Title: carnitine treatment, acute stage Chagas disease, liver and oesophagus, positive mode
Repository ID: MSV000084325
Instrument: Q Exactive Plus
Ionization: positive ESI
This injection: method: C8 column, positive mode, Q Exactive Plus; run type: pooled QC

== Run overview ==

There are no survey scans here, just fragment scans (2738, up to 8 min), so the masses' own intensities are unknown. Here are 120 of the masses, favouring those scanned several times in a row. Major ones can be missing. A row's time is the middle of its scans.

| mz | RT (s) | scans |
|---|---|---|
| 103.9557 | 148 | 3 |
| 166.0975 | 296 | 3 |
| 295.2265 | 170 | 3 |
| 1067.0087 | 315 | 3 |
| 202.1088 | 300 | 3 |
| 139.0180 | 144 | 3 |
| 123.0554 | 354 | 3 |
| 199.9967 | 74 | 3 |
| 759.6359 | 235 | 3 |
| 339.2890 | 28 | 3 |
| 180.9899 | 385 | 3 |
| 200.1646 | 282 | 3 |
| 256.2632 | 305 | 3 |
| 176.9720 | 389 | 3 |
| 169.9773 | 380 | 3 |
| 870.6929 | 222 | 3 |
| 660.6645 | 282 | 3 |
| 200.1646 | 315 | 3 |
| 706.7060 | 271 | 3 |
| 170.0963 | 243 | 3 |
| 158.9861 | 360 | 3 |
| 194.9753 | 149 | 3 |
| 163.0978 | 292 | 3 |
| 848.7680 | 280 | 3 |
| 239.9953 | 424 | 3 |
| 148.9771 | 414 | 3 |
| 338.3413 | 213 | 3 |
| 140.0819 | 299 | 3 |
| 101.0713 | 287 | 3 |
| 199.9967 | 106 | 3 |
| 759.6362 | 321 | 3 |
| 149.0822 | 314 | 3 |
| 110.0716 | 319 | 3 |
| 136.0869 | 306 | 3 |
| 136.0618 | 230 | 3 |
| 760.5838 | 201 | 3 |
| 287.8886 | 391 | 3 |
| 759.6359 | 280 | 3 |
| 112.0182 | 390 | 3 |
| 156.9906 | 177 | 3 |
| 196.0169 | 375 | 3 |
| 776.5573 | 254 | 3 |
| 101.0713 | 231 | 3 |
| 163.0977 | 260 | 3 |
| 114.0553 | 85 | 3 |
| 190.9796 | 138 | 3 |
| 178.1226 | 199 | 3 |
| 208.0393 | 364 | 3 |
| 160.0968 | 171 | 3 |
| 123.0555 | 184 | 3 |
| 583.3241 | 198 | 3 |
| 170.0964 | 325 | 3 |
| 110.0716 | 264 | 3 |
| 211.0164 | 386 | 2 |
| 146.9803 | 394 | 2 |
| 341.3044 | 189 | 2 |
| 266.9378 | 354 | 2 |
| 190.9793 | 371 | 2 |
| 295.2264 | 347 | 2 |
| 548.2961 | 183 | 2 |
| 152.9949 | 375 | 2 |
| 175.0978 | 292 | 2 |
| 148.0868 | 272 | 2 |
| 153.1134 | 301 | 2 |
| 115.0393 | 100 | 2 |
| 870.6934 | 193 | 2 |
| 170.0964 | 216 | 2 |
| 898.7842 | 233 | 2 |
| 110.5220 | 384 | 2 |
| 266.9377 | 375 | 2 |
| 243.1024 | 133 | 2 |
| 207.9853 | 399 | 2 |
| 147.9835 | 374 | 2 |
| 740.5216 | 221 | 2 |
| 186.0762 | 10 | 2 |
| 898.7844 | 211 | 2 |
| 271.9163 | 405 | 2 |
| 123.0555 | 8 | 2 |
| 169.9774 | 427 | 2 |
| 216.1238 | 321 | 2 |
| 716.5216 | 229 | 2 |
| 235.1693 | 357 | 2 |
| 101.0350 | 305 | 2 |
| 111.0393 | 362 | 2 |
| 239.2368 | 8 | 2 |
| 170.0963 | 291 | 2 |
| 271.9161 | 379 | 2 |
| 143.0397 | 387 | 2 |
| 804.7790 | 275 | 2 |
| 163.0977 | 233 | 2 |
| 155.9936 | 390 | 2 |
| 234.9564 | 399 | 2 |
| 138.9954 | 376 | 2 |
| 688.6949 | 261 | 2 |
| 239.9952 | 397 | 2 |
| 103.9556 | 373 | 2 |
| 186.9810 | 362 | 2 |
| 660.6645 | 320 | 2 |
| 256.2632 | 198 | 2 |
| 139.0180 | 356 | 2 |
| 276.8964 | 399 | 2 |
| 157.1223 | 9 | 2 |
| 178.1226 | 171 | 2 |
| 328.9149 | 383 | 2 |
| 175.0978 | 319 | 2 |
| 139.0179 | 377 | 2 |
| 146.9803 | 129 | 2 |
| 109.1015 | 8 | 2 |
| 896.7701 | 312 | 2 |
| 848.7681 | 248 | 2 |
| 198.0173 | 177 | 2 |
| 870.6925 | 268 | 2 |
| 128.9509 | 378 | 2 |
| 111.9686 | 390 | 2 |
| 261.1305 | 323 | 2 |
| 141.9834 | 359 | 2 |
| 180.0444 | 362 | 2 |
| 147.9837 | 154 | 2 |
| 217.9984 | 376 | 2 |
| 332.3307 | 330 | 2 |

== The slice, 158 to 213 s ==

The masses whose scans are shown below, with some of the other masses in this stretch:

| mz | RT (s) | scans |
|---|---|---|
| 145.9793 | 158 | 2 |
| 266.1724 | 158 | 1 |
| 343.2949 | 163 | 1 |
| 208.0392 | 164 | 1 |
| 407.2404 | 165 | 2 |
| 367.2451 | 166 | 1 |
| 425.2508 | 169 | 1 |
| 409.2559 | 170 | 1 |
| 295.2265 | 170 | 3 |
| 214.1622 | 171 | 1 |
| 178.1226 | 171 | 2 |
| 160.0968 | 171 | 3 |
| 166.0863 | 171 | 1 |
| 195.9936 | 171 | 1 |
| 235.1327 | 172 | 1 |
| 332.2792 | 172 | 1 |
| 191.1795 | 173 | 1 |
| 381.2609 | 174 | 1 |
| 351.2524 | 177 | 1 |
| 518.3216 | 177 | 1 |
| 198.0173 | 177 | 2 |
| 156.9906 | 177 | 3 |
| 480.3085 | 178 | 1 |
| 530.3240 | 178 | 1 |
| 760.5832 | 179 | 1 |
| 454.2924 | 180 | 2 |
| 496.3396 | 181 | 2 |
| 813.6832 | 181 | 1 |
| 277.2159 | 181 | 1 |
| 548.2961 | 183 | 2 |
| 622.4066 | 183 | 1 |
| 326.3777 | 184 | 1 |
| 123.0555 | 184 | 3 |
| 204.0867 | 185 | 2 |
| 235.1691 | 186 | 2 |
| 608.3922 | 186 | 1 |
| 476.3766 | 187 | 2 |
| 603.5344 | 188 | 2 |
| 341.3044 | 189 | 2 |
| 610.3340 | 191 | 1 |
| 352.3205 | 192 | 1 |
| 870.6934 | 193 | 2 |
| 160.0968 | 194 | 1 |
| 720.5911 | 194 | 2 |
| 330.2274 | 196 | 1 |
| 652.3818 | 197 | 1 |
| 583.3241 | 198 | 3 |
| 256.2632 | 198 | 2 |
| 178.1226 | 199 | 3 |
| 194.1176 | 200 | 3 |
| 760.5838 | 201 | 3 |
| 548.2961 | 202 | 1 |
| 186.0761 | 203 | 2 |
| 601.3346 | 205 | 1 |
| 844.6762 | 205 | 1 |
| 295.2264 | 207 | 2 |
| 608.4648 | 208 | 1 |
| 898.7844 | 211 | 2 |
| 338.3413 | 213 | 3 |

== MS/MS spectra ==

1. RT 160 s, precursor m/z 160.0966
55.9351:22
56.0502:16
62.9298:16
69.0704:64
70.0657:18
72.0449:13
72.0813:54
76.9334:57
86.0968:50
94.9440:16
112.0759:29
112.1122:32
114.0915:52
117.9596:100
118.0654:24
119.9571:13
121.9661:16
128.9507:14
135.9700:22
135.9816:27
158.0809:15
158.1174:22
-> Likely formula C7H13NO3 ([M+H]+, ion C7H14NO3+).

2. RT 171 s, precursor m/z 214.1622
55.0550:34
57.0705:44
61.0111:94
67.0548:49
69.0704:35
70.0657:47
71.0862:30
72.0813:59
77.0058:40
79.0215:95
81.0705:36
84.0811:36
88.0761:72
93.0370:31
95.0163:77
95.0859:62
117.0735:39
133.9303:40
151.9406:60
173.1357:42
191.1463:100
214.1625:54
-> Best ion formula, uncertain: C12H24NS+. The call may need more than this one scan.

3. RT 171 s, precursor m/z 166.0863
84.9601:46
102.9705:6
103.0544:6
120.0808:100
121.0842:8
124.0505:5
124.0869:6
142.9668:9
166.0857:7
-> Likely formula C9H11NO2 ([M+H]+, ion C9H12NO2+). This scan alone may not settle the call. Estimated probability 0.79.
Ranked candidates: Cinnamic acid, O=C(O)C=Cc1ccccc1 as [M+NH4]+, p=0.09; Phenylalanine, NC(Cc1ccccc1)C(=O)O as [M+H]+, p=0.06; none of these, p=0.85
Fragment ions: 103.0544 = C8H7+ (CH5NO2 lost); 120.0808 = C8H10N+ (CH2O2 lost); 166.0857 = C9H12NO2+ precursor

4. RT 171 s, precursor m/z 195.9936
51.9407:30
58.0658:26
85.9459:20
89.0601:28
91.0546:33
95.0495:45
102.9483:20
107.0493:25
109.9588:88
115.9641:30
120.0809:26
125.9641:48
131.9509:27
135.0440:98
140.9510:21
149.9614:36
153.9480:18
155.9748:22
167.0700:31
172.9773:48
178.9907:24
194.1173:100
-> Reads as inorganic or metal-containing ion. Estimated probability 0.80.

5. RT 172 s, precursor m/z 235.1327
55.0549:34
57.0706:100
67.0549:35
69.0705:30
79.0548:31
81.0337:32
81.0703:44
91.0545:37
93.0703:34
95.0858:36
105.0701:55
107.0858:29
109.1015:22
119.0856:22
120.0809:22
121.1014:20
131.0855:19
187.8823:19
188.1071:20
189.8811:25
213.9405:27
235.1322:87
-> Small ions: 131.0855 C10H11+, 121.1014 C9H13+, 119.0856 C9H11+, 109.1015 C8H13+, 107.0858 C8H11+, 105.0701 C8H9+, 95.0858 C7H11+, 93.0703 C7H9+, 91.0545 C7H7+, 81.0703 C6H9+, 81.0337 C5H5O+, 79.0548 C6H7+, 69.0705 C5H9+. Commonly read as 91.0545 (benzyl or tropylium), though other structures fit. No formula scored well. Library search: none.

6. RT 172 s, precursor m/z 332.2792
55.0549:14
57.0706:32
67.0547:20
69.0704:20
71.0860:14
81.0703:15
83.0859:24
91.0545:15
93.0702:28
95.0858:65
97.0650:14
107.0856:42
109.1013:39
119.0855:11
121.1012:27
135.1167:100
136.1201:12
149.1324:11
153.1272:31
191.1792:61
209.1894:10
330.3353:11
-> Likely formula C18H34O4 ([M+NH4]+, ion C18H38NO4+). Estimated probability 0.87.
Ranked candidates for C18H34O4 [M+NH4]+: CC(C)CC(C)(C#CC(C)(CC(C)C)OCCO)OCCO, p=0.29; none of these, p=0.71
Fragment ions: 55.0549 = C4H7+; 57.0706 = C4H9+; 67.0547 = C5H7+; 69.0704 = C5H9+; 71.0860 = C5H11+; 81.0703 = C6H9+; 83.0859 = C6H11+; 91.0545 = C7H7+; 93.0702 = C7H9+; 95.0858 = C7H11+; 97.0650 = C6H9O+; 107.0856 = C8H11+; 109.1013 = C8H13+; 119.0855 = C9H11+; 121.1012 = C9H13+; 135.1167 = C10H15+; 149.1324 = C11H17+; 153.1272 = C10H17O+

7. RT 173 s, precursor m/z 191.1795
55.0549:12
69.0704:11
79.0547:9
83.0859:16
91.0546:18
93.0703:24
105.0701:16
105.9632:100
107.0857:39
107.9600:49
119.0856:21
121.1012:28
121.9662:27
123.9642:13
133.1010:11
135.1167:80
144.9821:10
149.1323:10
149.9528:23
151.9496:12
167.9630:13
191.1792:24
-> Ion formula C14H23+; adduct and structure open. May be an in-source fragment. Estimated probability 1.00.
Fragment ions: 55.0549 = C4H7+ (C10H16 lost); 69.0704 = C5H9+ (C9H14 lost); 79.0547 = C6H7+ (C8H16 lost); 83.0859 = C6H11+ (C8H12 lost); 91.0546 = C7H7+ (C7H16 lost); 93.0703 = C7H9+ (C7H14 lost); 105.0701 = C8H9+ (C6H14 lost); 107.0857 = C8H11+ (C6H12 lost); 119.0856 = C9H11+ (C5H12 lost); 121.1012 = C9H13+ (C5H10 lost); 133.1010 = C10H13+ (C4H10 lost); 135.1167 = C10H15+ (C4H8 lost); 149.1323 = C11H17+ (C3H6 lost); 191.1792 = C14H23+ precursor

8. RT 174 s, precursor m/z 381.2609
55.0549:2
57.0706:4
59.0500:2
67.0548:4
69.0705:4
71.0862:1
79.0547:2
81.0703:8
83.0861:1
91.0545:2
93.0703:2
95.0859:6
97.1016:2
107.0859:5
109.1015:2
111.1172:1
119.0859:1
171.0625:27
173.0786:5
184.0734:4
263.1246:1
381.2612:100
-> Best ion formula, uncertain: C20H38NaO5+. Estimated probability 0.50.
Fragment ions: 55.0549 = C4H7+; 57.0706 = C4H9+; 59.0500 = C3H7O+; 67.0548 = C5H7+; 69.0705 = C5H9+; 71.0862 = C5H11+; 79.0547 = C6H7+; 81.0703 = C6H9+; 83.0861 = C6H11+; 91.0545 = C7H7+; 93.0703 = C7H9+; 95.0859 = C7H11+; 97.1016 = C7H13+; 107.0859 = C8H11+; 109.1015 = C8H13+; 111.1172 = C8H15+; 119.0859 = C9H11+; 171.0625 = C6H12NaO4+; 173.0786 = C6H14NaO4+; 381.2612 = C20H38NaO5+ precursor

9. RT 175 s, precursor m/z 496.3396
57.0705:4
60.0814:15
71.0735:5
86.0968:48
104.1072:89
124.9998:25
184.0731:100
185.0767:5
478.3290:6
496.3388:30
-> [M+H]+ of LPC 16:0, C24H50NO7P (rule-based lipid annotation). Branching and the place of the chain on the backbone are not determined.
Fragment ions: 57.0705 = C4H9+; 60.0814 = C3H10N+; 86.0968 = C5H12N+; 104.1072 = C5H14NO+; 124.9998 = C2H6O4P+; 184.0731 = C5H15NO4P+; 478.3290 = C24H49NO6P+ (H2O lost); 496.3388 = C24H51NO7P+ precursor

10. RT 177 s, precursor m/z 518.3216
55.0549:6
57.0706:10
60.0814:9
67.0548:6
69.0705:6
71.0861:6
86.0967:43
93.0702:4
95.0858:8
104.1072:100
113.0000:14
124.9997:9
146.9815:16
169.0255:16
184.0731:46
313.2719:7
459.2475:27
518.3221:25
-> Elutes with scan 9, and together they fit one molecule, C24H50NO7P, as [M+H]+ there and [M+Na]+ here. Tentative: LPC 16:0 (C24H50NO7P, [M+Na]+). Branching and the place of the chain on the backbone are not determined.
Fragment ions: 57.0706 = C4H9+; 60.0814 = C3H10N+; 67.0548 = C5H7+; 69.0705 = C5H9+; 71.0861 = C5H11+; 86.0967 = C5H12N+; 93.0702 = C7H9+; 95.0858 = C7H11+; 104.1072 = C5H14NO+; 146.9815 = C2H5NaO4P+; 518.3221 = C24H50NNaO7P+ precursor

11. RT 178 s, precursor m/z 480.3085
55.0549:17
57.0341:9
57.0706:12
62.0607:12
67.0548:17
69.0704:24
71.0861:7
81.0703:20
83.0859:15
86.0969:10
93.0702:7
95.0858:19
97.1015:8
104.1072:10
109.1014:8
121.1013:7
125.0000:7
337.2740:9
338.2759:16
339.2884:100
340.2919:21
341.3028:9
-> Lipid: LPE 18:1 (C23H46NO7P, [M+H]+). Double-bond position and branching are not determined.
Fragment ions: 55.0549 = C4H7+; 57.0341 = C3H5O+; 57.0706 = C4H9+; 62.0607 = C2H8NO+; 67.0548 = C5H7+; 69.0704 = C5H9+; 71.0861 = C5H11+; 81.0703 = C6H9+; 83.0859 = C6H11+; 93.0702 = C7H9+; 95.0858 = C7H11+; 97.1015 = C7H13+; 109.1014 = C8H13+; 121.1013 = C9H13+; 337.2740 = C21H37O3+

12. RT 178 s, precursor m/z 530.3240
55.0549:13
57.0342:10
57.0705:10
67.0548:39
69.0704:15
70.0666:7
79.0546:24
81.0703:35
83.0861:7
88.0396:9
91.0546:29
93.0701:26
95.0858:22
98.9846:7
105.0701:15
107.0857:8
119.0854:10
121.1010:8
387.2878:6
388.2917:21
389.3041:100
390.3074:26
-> Level 3: LPE 22:4 | C27H48NO7P | [M+H]+.
Fragment ions: 55.0549 = C4H7+; 57.0342 = C3H5O+; 57.0705 = C4H9+; 67.0548 = C5H7+; 69.0704 = C5H9+; 79.0546 = C6H7+; 81.0703 = C6H9+; 83.0861 = C6H11+; 88.0396 = C3H6NO2+; 91.0546 = C7H7+; 93.0701 = C7H9+; 95.0858 = C7H11+; 98.9846 = H4O4P+; 105.0701 = C8H9+; 107.0857 = C8H11+; 119.0854 = C9H11+; 121.1010 = C9H13+

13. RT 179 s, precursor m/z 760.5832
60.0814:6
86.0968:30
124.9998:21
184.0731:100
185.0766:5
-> PC 34:1, C42H82NO8P, [M+H]+; phosphatidylcholine by its class-specific fragments.
Fragment ions: 60.0814 = C3H10N+; 86.0968 = C5H12N+; 124.9998 = C2H6O4P+; 184.0731 = C5H15NO4P+

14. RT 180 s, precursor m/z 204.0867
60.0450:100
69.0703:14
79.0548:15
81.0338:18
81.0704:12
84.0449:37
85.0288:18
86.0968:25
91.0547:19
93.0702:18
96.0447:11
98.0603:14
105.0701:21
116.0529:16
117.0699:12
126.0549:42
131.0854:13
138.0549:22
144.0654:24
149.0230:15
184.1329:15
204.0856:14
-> Ion formula C8H14NO5+; adduct and structure open. Estimated probability 0.99.
Ranked candidates for C8H15NO6 [M+H-H2O]+: N-Acetyl-glucopyranosylamine, CC(=O)NC1OC(CO)C(O)C(O)C1O, p=0.07; N-acetylglucosamine, CC(=O)NC1C(O)OC(CO)C(O)C1O, p=0.03; none of these, p=0.90
Fragment ions: 60.0450 = C2H6NO+ (C6H8O4 lost); 69.0703 = C5H9+ (C3H5NO5 lost); 79.0548 = C6H7+ (C2H7NO5 lost); 81.0338 = C5H5O+ (C3H9NO4 lost); 81.0704 = C6H9+ (C2H5NO5 lost); 84.0449 = C4H6NO+ (C4H8O4 lost); 85.0288 = C4H5O2+ (C4H9NO3 lost); 86.0968 = C5H12N+ (C3H2O5 lost); 91.0547 = C7H7+; 93.0702 = C7H9+ (CH5NO5 lost); 96.0447 = C5H6NO+ (C3H8O4 lost); 98.0603 = C5H8NO+ (C3H6O4 lost); 126.0549 = C6H8NO2+ (C2H6O3 lost); 138.0549 = C7H8NO2+; 144.0654 = C6H10NO3+ (C2H4O2 lost); 204.0856 = C8H14NO5+ precursor

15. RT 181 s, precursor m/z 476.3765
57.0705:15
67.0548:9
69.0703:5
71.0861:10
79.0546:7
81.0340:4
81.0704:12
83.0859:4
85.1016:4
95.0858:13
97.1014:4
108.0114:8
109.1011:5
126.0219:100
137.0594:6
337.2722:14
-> Likely formula C26H53NO4S ([M+H]+, ion C26H54NO4S+). Estimated probability 0.99. Likely class: Fatty Acyls.
Ranked candidates for C26H53NO4S [M+H]+: N-tetracosanoyl-taurine, CCCCCCCCCCCCCCCCCCCCCCCC(=O)NCCS(=O)(=O)O, p=0.54; none of these, p=0.46
Fragment ions: 57.0705 = C4H9+; 67.0548 = C5H7+; 69.0703 = C5H9+; 71.0861 = C5H11+; 79.0546 = C6H7+; 81.0340 = C5H5O+; 81.0704 = C6H9+; 83.0859 = C6H11+; 85.1016 = C6H13+; 95.0858 = C7H11+; 97.1014 = C7H13+; 108.0114 = C2H6NO2S+; 109.1011 = C8H13+; 126.0219 = C2H8NO3S+; 137.0594 = C8H9O2+

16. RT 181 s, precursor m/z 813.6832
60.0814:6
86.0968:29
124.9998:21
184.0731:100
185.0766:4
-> Lipid: SM 42:2;O2 (C47H93N2O6P, [M+H]+).
Fragment ions: 60.0814 = C3H10N+; 86.0968 = C5H12N+; 124.9998 = C2H6O4P+; 184.0731 = C5H15NO4P+

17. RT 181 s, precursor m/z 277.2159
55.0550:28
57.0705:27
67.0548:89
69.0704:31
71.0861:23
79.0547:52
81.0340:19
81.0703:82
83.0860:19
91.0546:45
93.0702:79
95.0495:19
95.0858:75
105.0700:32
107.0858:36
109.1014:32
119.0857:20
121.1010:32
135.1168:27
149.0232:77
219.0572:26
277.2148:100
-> C18H28O2, [M+H]+: FA 18:4 or an isomer (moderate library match).
Fragment ions: 55.0550 = C4H7+; 57.0705 = C4H9+; 67.0548 = C5H7+; 69.0704 = C5H9+; 79.0547 = C6H7+ (C12H22O2 lost); 81.0703 = C6H9+ (C12H20O2 lost); 83.0860 = C6H11+ (C12H18O2 lost); 91.0546 = C7H7+ (C11H22O2 lost); 93.0702 = C7H9+ (C11H20O2 lost); 95.0495 = C6H7O+ (C12H22O lost); 95.0858 = C7H11+ (C11H18O2 lost); 105.0700 = C8H9+ (C10H20O2 lost); 107.0858 = C8H11+ (C10H18O2 lost); 109.1014 = C8H13+ (C10H16O2 lost); 119.0857 = C9H11+ (C9H18O2 lost); 121.1010 = C9H13+ (C9H16O2 lost); 135.1168 = C10H15+ (C8H14O2 lost); 277.2148 = C18H29O2+ precursor

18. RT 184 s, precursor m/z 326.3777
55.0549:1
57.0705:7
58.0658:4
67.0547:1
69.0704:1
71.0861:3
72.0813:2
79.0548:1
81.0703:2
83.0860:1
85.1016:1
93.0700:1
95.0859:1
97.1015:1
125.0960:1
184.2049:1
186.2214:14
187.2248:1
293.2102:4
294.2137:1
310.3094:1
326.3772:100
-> Didecyl-dimethylammonium, CCCCCCCCCC[N+](C)(C)CCCCCCCCCC or a close isomer (C22H48N, [M]+). Estimated probability 0.90.
Fragment ions: 55.0549 = C4H7+; 57.0705 = C4H9+; 58.0658 = C3H8N+; 69.0704 = C5H9+; 71.0861 = C5H11+; 72.0813 = C4H10N+; 83.0860 = C6H11+; 85.1016 = C6H13+; 97.1015 = C7H13+; 186.2214 = C12H28N+ (C10H20 lost); 326.3772 = C22H48N+ precursor

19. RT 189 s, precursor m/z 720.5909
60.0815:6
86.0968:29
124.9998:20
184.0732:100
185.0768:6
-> [M+H]+ of PC O-32:0, C40H82NO7P (rule-based lipid annotation).
Fragment ions: 60.0815 = C3H10N+; 86.0968 = C5H12N+; 124.9998 = C2H6O4P+; 184.0732 = C5H15NO4P+

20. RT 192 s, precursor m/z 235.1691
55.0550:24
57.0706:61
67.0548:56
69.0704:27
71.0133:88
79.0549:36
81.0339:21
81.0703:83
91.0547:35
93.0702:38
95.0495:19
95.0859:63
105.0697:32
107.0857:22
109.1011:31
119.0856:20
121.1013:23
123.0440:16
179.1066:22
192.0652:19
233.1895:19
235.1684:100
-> C15H23O2+ fits the precursor's mass; [M+H]+ of C15H22O2. Structure not assigned.
Fragment ions: 55.0550 = C4H7+ (C11H16O2 lost); 57.0706 = C4H9+ (C11H14O2 lost); 67.0548 = C5H7+ (C10H16O2 lost); 69.0704 = C5H9+ (C10H14O2 lost); 71.0133 = C3H3O2+ (C12H20 lost); 79.0549 = C6H7+ (C9H16O2 lost); 81.0339 = C5H5O+ (C10H18O lost); 81.0703 = C6H9+ (C9H14O2 lost); 91.0547 = C7H7+ (C8H16O2 lost); 93.0702 = C7H9+ (C8H14O2 lost); 95.0495 = C6H7O+ (C9H16O lost); 95.0859 = C7H11+ (C8H12O2 lost); 105.0697 = C8H9+ (C7H14O2 lost); 107.0857 = C8H11+ (C7H12O2 lost); 109.1011 = C8H13+ (C7H10O2 lost); 119.0856 = C9H11+ (C6H12O2 lost); 121.1013 = C9H13+ (C6H10O2 lost); 123.0440 = C7H7O2+ (C8H16 lost); 179.1066 = C11H15O2+ (C4H8 lost); 235.1684 = C15H23O2+ precursor

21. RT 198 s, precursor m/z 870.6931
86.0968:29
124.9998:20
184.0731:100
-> Fragments are those of a phosphatidylcholine. Mass fits PC 42:2, C50H96NO8P, as [M+H]+.
Fragment ions: 86.0968 = C5H12N+; 124.9998 = C2H6O4P+; 184.0731 = C5H15NO4P+

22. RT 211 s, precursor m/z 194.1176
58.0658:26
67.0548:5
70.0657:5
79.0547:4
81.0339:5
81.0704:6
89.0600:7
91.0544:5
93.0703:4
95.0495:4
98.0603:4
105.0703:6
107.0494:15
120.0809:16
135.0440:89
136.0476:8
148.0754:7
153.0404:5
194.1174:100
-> Ion formula C11H16NO2+; adduct and structure open. Estimated probability 1.00.
Fragment ions: 58.0658 = C3H8N+ (C8H8O2 lost); 67.0548 = C5H7+ (C6H9NO2 lost); 70.0657 = C4H8N+ (C7H8O2 lost); 79.0547 = C6H7+ (C5H9NO2 lost); 81.0339 = C5H5O+ (C6H11NO lost); 81.0704 = C6H9+ (C5H7NO2 lost); 91.0544 = C7H7+ (C4H9NO2 lost); 93.0703 = C7H9+ (C4H7NO2 lost); 95.0495 = C6H7O+ (C5H9NO lost); 98.0603 = C5H8NO+ (C6H8O lost); 105.0703 = C8H9+ (C3H7NO2 lost); 107.0494 = C7H7O+ (C4H9NO lost); 120.0809 = C8H10N+ (C3H6O2 lost); 135.0440 = C8H7O2+ (C3H9N lost); 148.0754 = C9H10NO+ (C2H6O lost); 194.1174 = C11H16NO2+ precursor

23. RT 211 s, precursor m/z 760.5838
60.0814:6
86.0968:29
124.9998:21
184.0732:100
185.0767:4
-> Lipid: PC 34:1 (C42H82NO8P, [M+H]+).
Fragment ions: 60.0814 = C3H10N+; 86.0968 = C5H12N+; 124.9998 = C2H6O4P+; 184.0732 = C5H15NO4P+

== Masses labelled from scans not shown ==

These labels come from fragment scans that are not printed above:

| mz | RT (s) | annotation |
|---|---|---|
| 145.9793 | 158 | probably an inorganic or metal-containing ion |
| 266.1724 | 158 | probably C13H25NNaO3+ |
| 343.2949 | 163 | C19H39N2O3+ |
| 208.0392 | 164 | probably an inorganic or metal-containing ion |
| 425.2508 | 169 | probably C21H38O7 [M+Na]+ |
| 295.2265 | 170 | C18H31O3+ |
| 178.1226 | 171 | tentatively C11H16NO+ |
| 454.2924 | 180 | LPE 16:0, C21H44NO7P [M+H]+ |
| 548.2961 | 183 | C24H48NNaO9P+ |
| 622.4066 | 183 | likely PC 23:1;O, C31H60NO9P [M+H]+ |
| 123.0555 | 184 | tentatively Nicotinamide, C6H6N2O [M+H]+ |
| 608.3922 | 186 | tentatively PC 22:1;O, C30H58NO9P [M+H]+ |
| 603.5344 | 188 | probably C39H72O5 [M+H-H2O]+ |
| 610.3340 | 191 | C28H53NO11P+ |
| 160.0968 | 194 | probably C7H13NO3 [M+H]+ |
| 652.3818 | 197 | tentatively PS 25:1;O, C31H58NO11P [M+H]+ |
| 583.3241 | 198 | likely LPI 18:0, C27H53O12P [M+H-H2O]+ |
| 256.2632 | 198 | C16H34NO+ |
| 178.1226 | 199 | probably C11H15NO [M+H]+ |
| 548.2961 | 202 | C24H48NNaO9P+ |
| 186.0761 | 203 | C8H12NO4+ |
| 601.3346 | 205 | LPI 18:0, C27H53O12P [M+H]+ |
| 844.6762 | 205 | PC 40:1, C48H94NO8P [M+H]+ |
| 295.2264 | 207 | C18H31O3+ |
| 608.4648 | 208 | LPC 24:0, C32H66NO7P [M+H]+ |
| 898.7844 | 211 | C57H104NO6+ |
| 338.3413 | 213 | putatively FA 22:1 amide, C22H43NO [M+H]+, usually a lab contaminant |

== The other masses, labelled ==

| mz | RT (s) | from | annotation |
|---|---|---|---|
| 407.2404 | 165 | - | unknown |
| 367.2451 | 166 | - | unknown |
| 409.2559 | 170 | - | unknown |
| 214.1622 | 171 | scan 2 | tentatively C12H24NS+ |
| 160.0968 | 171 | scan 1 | probably C7H13NO3 [M+H]+ |
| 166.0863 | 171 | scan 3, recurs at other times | probably C9H11NO2 [M+H]+ (perhaps background, or a peak's tail) |
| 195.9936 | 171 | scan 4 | probably an inorganic or metal-containing ion |
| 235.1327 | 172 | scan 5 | unknown |
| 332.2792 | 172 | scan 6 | probably C18H34O4 [M+NH4]+ |
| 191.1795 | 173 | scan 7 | C14H23+ |
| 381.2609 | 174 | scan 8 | tentatively C20H38NaO5+ |
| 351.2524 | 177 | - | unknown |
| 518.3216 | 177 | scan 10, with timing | probably [M+Na]+ of the molecule that gives 496.3396 (LPC 16:0) |
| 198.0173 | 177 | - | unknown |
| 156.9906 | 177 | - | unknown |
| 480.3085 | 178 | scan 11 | LPE 18:1, C23H46NO7P [M+H]+ |
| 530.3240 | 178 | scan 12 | LPE 22:4, C27H48NO7P [M+H]+ |
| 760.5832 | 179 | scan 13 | PC 34:1, C42H82NO8P [M+H]+ |
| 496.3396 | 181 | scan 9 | LPC 16:0, C24H50NO7P [M+H]+ |
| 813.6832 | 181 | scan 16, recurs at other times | SM 42:2;O2, C47H93N2O6P [M+H]+ (perhaps background, or a peak's tail) |
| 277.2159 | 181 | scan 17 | tentatively FA 18:4 or an isomer, C18H28O2 [M+H]+ |
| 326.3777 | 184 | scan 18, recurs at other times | Didecyl-dimethylammonium or an isomer, C22H48N [M]+, usually a lab contaminant (perhaps background, or a peak's tail) |
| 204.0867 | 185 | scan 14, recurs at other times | C8H14NO5+ (perhaps background, or a peak's tail) |
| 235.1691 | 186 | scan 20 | probably C15H22O2 [M+H]+ |
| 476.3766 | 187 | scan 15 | probably C26H53NO4S [M+H]+ |
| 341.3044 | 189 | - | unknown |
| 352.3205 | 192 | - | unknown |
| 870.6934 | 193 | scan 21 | PC 42:2, C50H96NO8P [M+H]+ |
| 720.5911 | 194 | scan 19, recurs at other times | PC O-32:0, C40H82NO7P [M+H]+ (perhaps background, or a peak's tail) |
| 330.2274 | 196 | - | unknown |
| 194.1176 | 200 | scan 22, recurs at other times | C11H16NO2+ (perhaps background, or a peak's tail) |
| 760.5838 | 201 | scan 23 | PC 34:1, C42H82NO8P [M+H]+ |

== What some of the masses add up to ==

- At 181 s, 2 masses probably come from one molecule, LPC 16:0 (C24H50NO7P): 496.3396 [M+H]+ and 518.3216 [M+Na]+.